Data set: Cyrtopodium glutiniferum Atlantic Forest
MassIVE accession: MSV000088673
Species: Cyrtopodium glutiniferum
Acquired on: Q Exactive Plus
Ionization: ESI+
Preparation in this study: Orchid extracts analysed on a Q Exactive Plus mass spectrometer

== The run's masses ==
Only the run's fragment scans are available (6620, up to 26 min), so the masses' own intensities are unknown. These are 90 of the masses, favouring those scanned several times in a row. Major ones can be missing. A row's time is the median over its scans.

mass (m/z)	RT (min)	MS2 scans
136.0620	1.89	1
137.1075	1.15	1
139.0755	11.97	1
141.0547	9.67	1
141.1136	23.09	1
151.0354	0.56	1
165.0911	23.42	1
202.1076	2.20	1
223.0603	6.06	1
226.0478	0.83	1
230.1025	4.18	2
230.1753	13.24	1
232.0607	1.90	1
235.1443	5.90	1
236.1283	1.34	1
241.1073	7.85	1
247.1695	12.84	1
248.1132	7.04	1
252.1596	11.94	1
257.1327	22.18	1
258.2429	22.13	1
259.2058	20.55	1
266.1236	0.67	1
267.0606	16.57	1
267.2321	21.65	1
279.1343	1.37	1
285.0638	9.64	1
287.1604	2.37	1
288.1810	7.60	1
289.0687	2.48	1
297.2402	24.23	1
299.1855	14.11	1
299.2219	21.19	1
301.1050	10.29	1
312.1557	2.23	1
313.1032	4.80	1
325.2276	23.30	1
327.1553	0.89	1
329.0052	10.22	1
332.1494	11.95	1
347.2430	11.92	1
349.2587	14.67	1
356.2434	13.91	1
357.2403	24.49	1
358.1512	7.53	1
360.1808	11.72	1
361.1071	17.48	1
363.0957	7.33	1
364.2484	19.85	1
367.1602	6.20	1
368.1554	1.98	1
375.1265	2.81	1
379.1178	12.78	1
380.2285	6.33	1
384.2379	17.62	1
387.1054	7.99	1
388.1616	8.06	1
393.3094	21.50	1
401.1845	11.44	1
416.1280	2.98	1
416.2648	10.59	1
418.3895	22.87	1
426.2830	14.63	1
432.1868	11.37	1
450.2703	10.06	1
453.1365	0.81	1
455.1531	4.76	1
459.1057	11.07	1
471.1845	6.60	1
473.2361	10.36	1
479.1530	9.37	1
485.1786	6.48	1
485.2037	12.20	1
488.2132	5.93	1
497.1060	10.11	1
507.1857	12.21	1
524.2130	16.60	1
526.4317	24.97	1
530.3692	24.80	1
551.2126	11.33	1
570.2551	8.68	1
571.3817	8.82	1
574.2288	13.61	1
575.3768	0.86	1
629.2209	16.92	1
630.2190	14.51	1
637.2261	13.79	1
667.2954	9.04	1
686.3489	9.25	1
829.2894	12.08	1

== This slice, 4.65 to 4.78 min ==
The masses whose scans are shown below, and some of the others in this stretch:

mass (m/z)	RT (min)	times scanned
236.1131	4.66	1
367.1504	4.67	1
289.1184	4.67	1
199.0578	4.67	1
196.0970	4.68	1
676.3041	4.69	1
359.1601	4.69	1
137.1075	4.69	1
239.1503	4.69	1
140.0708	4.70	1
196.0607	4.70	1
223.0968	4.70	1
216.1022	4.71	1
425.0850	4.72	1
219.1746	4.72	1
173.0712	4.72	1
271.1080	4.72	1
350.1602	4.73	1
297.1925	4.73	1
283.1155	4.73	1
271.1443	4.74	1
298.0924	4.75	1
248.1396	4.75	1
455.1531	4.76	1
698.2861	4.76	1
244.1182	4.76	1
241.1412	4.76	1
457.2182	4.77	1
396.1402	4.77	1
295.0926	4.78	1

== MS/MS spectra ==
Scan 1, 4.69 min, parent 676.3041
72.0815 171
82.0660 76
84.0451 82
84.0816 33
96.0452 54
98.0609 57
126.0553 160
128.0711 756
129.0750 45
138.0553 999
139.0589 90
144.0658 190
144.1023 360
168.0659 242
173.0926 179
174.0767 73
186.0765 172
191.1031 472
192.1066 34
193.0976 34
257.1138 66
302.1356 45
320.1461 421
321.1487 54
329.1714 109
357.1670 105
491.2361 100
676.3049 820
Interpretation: Ion C28H46N5O14+, likely [M+H]+ of C28H45N5O14; structure open.
Structure candidates for C28H45N5O14 [M+H]+, most likely first:
CC(=O)NC1C2OCC(O2)C(O)C1OC(C)C(=O)NC(C(=O)NC(CCC(=O)NC(CCCC(N)C(=O)O)C(=O)O)C(=O)O)C(C)C (in silico): 0.12
none of these: 0.88
Peaks:
72.0815 C4H10N+
82.0660 C5H8N+
84.0451 C4H6NO+
96.0452 C5H6NO+
98.0609 C5H8NO+
126.0553 C6H8NO2+
128.0711 C6H10NO2+
138.0553 C7H8NO2+
144.0658 C6H10NO3+
144.1023 C7H14NO2+
168.0659 C8H10NO3+
173.0926 C7H13N2O3+
174.0767 C7H12NO4+
186.0765 C8H12NO4+
191.1031 C7H15N2O4+
257.1138 C11H17N2O5+
302.1356 C12H20N3O6+
320.1461 C12H22N3O7+
329.1714 C15H25N2O6+
357.1670 C16H25N2O7+
676.3049 C28H46N5O14+ precursor

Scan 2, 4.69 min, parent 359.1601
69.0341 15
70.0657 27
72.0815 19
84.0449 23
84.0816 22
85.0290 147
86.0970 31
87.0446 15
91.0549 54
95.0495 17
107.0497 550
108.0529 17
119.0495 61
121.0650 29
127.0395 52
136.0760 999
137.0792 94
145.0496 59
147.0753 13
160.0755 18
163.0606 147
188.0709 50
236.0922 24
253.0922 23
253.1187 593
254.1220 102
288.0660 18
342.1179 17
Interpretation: Ion C19H23N2O5+, likely [M+H]+ of C19H22N2O5; structure open.
Peaks:
85.0290 C4H5O2+
91.0549 C7H7+
107.0497 C7H7O+
119.0495 C8H7O+
127.0395 C6H7O3+
136.0760 C8H10NO+
145.0496 C6H9O4+
163.0606 C6H11O5+ loss of C13H12N2
188.0709 C11H10NO2+ loss of C8H13NO3
253.1187 C12H17N2O4+ loss of C7H6O

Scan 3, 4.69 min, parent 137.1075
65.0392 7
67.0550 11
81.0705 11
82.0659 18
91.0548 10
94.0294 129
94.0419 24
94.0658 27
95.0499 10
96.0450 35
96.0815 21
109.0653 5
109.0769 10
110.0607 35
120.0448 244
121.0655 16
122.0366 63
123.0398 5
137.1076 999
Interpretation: Ion C8H13N2+, likely [M+H]+ of C8H12N2; structure open.

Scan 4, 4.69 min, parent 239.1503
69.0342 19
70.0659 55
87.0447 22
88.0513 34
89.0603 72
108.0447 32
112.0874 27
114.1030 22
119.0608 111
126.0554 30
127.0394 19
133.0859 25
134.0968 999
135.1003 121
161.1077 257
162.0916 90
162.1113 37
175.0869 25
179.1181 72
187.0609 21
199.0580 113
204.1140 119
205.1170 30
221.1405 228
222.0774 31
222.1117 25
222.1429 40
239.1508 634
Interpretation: Ion formula C11H19N4O2+; adduct and structure open.
Peaks:
70.0659 C4H8N+ loss of C7H11N3O2
119.0608 C7H7N2+ loss of C4H12N2O2
134.0968 C9H12N+ loss of C2H7N3O2
161.1077 C10H13N2+ loss of CH6N2O2
162.0916 C10H12NO+ loss of CH7N3O
179.1181 C10H15N2O+ loss of CH4N2O
204.1140 C11H14N3O+ loss of H2O + NH3
239.1508 C11H19N4O2+ precursor

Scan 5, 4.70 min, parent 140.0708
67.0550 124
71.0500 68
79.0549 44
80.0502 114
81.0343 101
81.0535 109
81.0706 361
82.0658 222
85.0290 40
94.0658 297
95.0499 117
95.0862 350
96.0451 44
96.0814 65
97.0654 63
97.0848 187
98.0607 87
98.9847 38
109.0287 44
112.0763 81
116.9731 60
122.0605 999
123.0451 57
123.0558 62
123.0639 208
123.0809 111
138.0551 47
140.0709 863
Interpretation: Ion formula C7H10NO2+; adduct and structure open.
Peaks:
67.0550 C5H7+ loss of C2H3NO2
71.0500 C4H7O+ loss of C3H3NO
79.0549 C6H7+ loss of CH3NO2
80.0502 C5H6N+ loss of C2H4O2
81.0343 C5H5O+ loss of C2H5NO
81.0706 C6H9+ loss of CHNO2
82.0658 C5H8N+ loss of C2H2O2
94.0658 C6H8N+ loss of CH2O2
95.0499 C6H7O+ loss of CH3NO
96.0451 C5H6NO+ loss of C2H4O
96.0814 C6H10N+ loss of CO2
97.0654 C6H9O+ loss of HNCO
98.0607 C5H8NO+ loss of C2H2O
109.0287 C6H5O2+ loss of CH5N
112.0763 C6H10NO+ loss of CO
122.0605 C7H8NO+ loss of H2O
123.0451 C7H7O2+ loss of NH3
140.0709 C7H10NO2+ precursor

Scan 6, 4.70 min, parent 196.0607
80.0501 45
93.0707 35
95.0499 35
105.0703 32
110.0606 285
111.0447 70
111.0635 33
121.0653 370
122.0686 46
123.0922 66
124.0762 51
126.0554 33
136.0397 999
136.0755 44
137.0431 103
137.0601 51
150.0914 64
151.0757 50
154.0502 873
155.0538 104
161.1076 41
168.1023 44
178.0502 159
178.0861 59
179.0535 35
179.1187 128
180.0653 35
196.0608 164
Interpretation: Ion C9H10NO4+, likely [M+H]+ of C9H9NO4; structure open. Likely class: Benzene and substituted derivatives.
Structure candidates for C9H9NO4 [M+H]+, most likely first:
3-Acetamido-4-hydroxybenzoic acid, CC(=O)Nc1cc(C(=O)O)ccc1O: 0.09
4-acetamido-3-hydroxybenzoic acid, CC(=O)Nc1ccc(C(=O)O)cc1O: 0.04
none of these: 0.87
Peaks:
80.0501 C5H6N+ loss of C4H4O4
110.0606 C6H8NO+ loss of C3H2O3
111.0447 C6H7O2+ loss of C3H3NO2
121.0653 C8H9O+ loss of CHNO3
124.0762 C7H10NO+ loss of C2O3
136.0397 C7H6NO2+ loss of C2H4O2
137.0601 C8H9O2+ loss of CHNO2
154.0502 C7H8NO3+ loss of C2H2O
178.0502 C9H8NO3+ loss of H2O
196.0608 C9H10NO4+ precursor

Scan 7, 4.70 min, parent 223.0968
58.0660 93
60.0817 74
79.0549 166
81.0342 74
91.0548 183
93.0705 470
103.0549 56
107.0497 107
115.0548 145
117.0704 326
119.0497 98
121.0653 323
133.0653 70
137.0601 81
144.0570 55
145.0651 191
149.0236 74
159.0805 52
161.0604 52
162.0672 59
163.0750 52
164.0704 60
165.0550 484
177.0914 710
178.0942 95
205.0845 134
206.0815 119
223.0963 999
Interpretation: Ion formula C12H15O4+; adduct and structure open.
Peaks:
79.0549 C6H7+ loss of C6H8O4
81.0342 C5H5O+ loss of C7H10O3
91.0548 C7H7+ loss of C5H8O4
93.0705 C7H9+ loss of C5H6O4
103.0549 C8H7+ loss of C4H8O4
107.0497 C7H7O+ loss of C5H8O3
115.0548 C9H7+ loss of C3H8O4
117.0704 C9H9+ loss of C3H6O4
119.0497 C8H7O+ loss of C4H8O3
121.0653 C8H9O+ loss of C4H6O3
133.0653 C9H9O+ loss of C3H6O3
137.0601 C8H9O2+ loss of C4H6O2
145.0651 C10H9O+ loss of C2H6O3
149.0236 C8H5O3+ loss of C4H10O
159.0805 C11H11O+ loss of CH2O2 + H2O
161.0604 C10H9O2+ loss of C2H6O2
165.0550 C9H9O3+ loss of C3H6O
177.0914 C11H13O2+ loss of CH2O2
223.0963 C12H15O4+ precursor

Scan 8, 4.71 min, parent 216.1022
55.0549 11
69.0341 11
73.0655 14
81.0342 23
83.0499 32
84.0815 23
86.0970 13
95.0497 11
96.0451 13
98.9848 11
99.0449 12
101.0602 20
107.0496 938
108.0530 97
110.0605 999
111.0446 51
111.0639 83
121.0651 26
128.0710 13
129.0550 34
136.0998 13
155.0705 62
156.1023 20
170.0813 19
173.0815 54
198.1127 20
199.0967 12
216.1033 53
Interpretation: Ion C13H14NO2+, likely [M+H]+ of C13H13NO2; structure open.
Peaks:
107.0496 C7H7O+ loss of C6H7NO
110.0605 C6H8NO+ loss of C7H6O
111.0446 C6H7O2+ loss of C7H7N
216.1033 C13H14NO2+ precursor

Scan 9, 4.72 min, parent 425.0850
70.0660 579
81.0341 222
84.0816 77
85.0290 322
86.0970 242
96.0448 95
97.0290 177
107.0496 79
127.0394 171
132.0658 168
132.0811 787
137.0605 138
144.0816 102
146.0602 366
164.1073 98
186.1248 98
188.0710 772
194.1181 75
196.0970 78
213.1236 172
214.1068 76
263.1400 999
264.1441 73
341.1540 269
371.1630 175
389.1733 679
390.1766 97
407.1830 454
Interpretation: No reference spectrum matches. No formula scored well. Low-mass fragments fit 164.1073 C10H14NO+, 146.0602 C9H8NO+, 144.0816 C10H10N+, 137.0605 C8H9O2+, 132.0811 C9H10N+, 132.0658 C5H10NO3+, 127.0394 C6H7O3+, 107.0496 C7H7O+, 97.0290 C5H5O2+, 96.0448 C5H6NO+, 86.0970 C5H12N+, 85.0290 C4H5O2+, 84.0816 C5H10N+, 81.0341 C5H5O+. Commonly read as 86.0970 (leucine or isoleucine immonium), though other structures fit.

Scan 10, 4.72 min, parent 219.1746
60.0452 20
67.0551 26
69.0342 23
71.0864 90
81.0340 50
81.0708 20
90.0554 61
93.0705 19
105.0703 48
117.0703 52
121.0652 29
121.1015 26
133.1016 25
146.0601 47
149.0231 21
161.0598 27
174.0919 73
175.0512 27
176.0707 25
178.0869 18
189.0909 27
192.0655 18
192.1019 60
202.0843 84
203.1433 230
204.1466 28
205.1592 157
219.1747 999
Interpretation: Ion formula C15H23O+; adduct and structure open.
Peaks:
67.0551 C5H7+ loss of C10H16O
69.0342 C4H5O+ loss of C11H18
71.0864 C5H11+ loss of C10H12O
81.0340 C5H5O+ loss of C10H18
81.0708 C6H9+ loss of C9H14O
93.0705 C7H9+ loss of C8H14O
105.0703 C8H9+ loss of C7H14O
117.0703 C9H9+ loss of C6H14O
121.0652 C8H9O+ loss of C7H14
121.1015 C9H13+ loss of C6H10O
133.1016 C10H13+ loss of C5H10O
203.1433 C14H19O+ loss of CH4
205.1592 C14H21O+ loss of CH2
219.1747 C15H23O+ precursor

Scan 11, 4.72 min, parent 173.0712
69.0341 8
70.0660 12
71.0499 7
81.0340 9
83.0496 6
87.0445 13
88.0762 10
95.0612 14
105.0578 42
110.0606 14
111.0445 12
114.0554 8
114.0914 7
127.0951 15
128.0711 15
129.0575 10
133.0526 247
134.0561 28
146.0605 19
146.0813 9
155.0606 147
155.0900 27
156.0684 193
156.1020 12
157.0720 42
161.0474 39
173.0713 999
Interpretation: Ion C10H9N2O+, likely [M+H]+ of C10H8N2O; structure open.
Peaks:
105.0578 C7H7N+•
133.0526 C8H7NO+•
146.0605 C9H8NO+ loss of HCN
155.0606 C10H7N2+ loss of H2O
156.0684 C10H8N2+•
173.0713 C10H9N2O+ precursor

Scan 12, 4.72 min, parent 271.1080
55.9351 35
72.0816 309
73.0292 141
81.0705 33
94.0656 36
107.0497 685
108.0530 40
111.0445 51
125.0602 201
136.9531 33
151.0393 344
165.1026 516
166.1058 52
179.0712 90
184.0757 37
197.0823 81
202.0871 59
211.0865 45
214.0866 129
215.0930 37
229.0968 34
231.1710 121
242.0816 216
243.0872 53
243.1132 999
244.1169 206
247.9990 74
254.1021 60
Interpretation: Tentative composition C15H15N2O3+. Possibly formed in the source.
Peaks:
73.0292 C3H5O2+ loss of C12H10N2O
107.0497 C7H7O+ loss of C8H8N2O2
111.0445 C6H7O2+ loss of C9H8N2O
125.0602 C7H9O2+ loss of C8H6N2O
151.0393 C8H7O3+ loss of C7H8N2
179.0712 C10H11O3+ loss of C5H4N2
202.0871 C12H12NO2+ loss of C3H3NO
214.0866 C13H12NO2+ loss of C2H3NO
242.0816 C14H12NO3+ loss of CH3N
243.1132 C14H15N2O2+ loss of CO

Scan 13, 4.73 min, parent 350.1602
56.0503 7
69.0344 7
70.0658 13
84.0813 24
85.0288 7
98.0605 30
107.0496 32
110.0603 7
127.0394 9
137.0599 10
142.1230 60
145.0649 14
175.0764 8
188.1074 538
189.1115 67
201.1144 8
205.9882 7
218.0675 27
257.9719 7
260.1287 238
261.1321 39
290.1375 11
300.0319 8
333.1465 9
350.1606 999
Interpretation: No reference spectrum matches. Ranked ion formulas (unconfirmed): C18H24NO6+, score 0.77. Under C18H24NO6+: fragment formulas: 260.1287 C15H18NO3+, 218.0675 C8H12NO6+, 188.1074 C12H14NO+, 107.0496 C7H7O+. Neutral losses: C6H10O5 to 188.1074.

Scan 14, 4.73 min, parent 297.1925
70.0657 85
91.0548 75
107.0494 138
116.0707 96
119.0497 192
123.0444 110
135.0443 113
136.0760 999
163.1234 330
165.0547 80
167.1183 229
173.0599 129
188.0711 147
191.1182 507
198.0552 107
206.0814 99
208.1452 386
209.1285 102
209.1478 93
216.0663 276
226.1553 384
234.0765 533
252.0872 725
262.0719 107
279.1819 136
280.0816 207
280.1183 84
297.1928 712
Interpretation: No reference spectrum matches. No formula scored well. Neutral losses: H2O to 279.1819. Low-mass fragments fit 167.1183 C9H15N2O+, 163.1234 C10H15N2+, 136.0760 C8H10NO+, 116.0707 C5H10NO2+, 107.0494 C7H7O+, 91.0548 C7H7+, 70.0657 C4H8N+. Commonly read as 136.0760 (tyrosine immonium), though other structures fit.

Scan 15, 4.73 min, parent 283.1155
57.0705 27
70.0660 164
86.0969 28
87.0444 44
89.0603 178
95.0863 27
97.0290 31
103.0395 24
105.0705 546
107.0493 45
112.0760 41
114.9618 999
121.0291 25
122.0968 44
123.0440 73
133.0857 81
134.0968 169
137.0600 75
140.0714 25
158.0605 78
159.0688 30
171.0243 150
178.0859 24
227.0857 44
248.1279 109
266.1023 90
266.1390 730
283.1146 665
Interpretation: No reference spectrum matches. No formula scored well. Low-mass fragments fit 134.0968 C9H12N+, 105.0705 C8H9+, 89.0603 C4H9O2+. Commonly read as 89.0603 (polyethylene glycol unit), though other structures fit.

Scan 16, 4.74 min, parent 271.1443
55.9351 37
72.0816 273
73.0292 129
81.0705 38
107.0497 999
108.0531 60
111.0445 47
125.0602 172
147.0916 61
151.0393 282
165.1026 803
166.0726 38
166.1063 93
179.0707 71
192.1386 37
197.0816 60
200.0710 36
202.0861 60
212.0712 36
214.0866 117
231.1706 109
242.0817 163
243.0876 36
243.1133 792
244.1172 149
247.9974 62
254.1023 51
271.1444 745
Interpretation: Tentative composition C16H19N2O2+.
Peaks:
72.0816 C4H10N+ loss of C12H9NO2
73.0292 C3H5O2+ loss of C13H14N2
107.0497 C7H7O+ loss of C9H12N2O
111.0445 C6H7O2+ loss of C10H12N2
125.0602 C7H9O2+ loss of C9H10N2
147.0916 C9H11N2+ loss of C7H8O2
165.1026 C9H13N2O+ loss of C7H6O
202.0861 C12H12NO2+ loss of C4H7N
214.0866 C13H12NO2+ loss of C3H7N
243.1133 C14H15N2O2+ loss of C2H4
271.1444 C16H19N2O2+ precursor

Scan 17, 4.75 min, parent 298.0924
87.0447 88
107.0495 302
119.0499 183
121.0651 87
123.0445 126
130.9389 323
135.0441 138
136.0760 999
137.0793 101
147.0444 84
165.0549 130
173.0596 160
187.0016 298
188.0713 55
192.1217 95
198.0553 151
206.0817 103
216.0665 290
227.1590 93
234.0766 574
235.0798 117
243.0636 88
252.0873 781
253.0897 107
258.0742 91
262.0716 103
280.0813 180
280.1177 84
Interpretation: Ion formula C13H16NO7+; adduct and structure open. Likely class: Carboxylic acids and derivatives.
Peaks:
87.0447 C4H7O2+
107.0495 C7H7O+ loss of C6H9NO6
119.0499 C8H7O+ loss of C5H9NO6
121.0651 C8H9O+ loss of C5H7NO6
123.0445 C7H7O2+ loss of C6H9NO5
135.0441 C8H7O2+ loss of C5H9NO5
136.0760 C8H10NO+ loss of C5H6O6
147.0444 C9H7O2+ loss of C4H9NO5
165.0549 C9H9O3+ loss of C4H7NO4
173.0596 C11H9O2+ loss of C2H7NO5
188.0713 C11H10NO2+ loss of C2H6O5
198.0553 C12H8NO2+
206.0817 C11H12NO3+ loss of C2H4O4
216.0665 C12H10NO3+
234.0766 C12H12NO4+ loss of CH2O2 + H2O
252.0873 C12H14NO5+ loss of CH2O2
262.0716 C13H12NO5+ loss of 2 H2O

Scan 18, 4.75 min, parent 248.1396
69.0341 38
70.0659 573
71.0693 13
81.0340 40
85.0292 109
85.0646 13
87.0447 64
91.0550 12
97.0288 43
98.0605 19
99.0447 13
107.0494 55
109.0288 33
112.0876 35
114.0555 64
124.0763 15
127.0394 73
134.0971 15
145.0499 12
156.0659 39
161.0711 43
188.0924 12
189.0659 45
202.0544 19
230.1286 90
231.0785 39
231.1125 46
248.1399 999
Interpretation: Ion formula C13H18N3O2+; adduct and structure open.
Peaks:
69.0341 C4H5O+ loss of C9H13N3O
70.0659 C4H8N+ loss of C9H10N2O2
81.0340 C5H5O+ loss of C8H13N3O
85.0292 C4H5O2+ loss of C9H13N3
87.0447 C4H7O2+ loss of C9H11N3
97.0288 C5H5O2+ loss of C8H13N3
107.0494 C7H7O+ loss of C6H11N3O
109.0288 C6H5O2+ loss of C7H13N3
112.0876 C5H10N3+ loss of C8H8O2
114.0555 C5H8NO2+ loss of C8H10N2
161.0711 C9H9N2O+ loss of C4H9NO
189.0659 C10H9N2O2+ loss of C3H9N
248.1399 C13H18N3O2+ precursor

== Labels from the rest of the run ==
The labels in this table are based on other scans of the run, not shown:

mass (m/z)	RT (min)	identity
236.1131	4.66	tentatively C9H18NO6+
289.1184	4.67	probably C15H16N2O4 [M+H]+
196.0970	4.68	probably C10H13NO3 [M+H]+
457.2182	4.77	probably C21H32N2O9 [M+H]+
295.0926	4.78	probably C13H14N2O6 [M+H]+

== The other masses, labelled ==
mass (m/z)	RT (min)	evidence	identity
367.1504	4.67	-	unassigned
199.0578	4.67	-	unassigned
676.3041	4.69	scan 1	probably C28H45N5O14 [M+H]+
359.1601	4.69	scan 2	probably C19H22N2O5 [M+H]+
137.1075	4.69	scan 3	probably C8H12N2 [M+H]+
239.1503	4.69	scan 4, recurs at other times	C11H19N4O2+ (perhaps background, or a peak's tail)
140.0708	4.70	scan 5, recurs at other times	C7H10NO2+ (perhaps background, or a peak's tail)
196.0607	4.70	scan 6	probably C9H9NO4 [M+H]+
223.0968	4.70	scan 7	C12H15O4+
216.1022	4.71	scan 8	probably C13H13NO2 [M+H]+
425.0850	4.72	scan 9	unassigned
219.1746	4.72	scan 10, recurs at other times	C15H23O+ (perhaps background, or a peak's tail)
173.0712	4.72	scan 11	probably C10H8N2O [M+H]+
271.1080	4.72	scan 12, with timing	probably [M+H-H2O]+ of the molecule that gives 289.1184 (C15H16N2O4)
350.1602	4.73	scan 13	unassigned
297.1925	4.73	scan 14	unassigned
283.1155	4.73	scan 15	unassigned
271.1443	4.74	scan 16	tentatively C16H19N2O2+
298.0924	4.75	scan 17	C13H16NO7+
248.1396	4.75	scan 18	C13H18N3O2+
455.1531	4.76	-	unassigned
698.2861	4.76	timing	probably [M+Na]+ of the molecule that gives 676.3041 (C28H45N5O14)
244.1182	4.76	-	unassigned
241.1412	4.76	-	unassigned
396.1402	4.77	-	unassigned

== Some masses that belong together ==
- At 4.67 min, 2 masses probably come from one molecule, C15H16N2O4: 289.1184 [M+H]+ and 271.1080 [M+H-H2O]+.
- At 4.69 min, 2 masses probably come from one molecule, C28H45N5O14: 676.3041 [M+H]+ and 698.2861 [M+Na]+.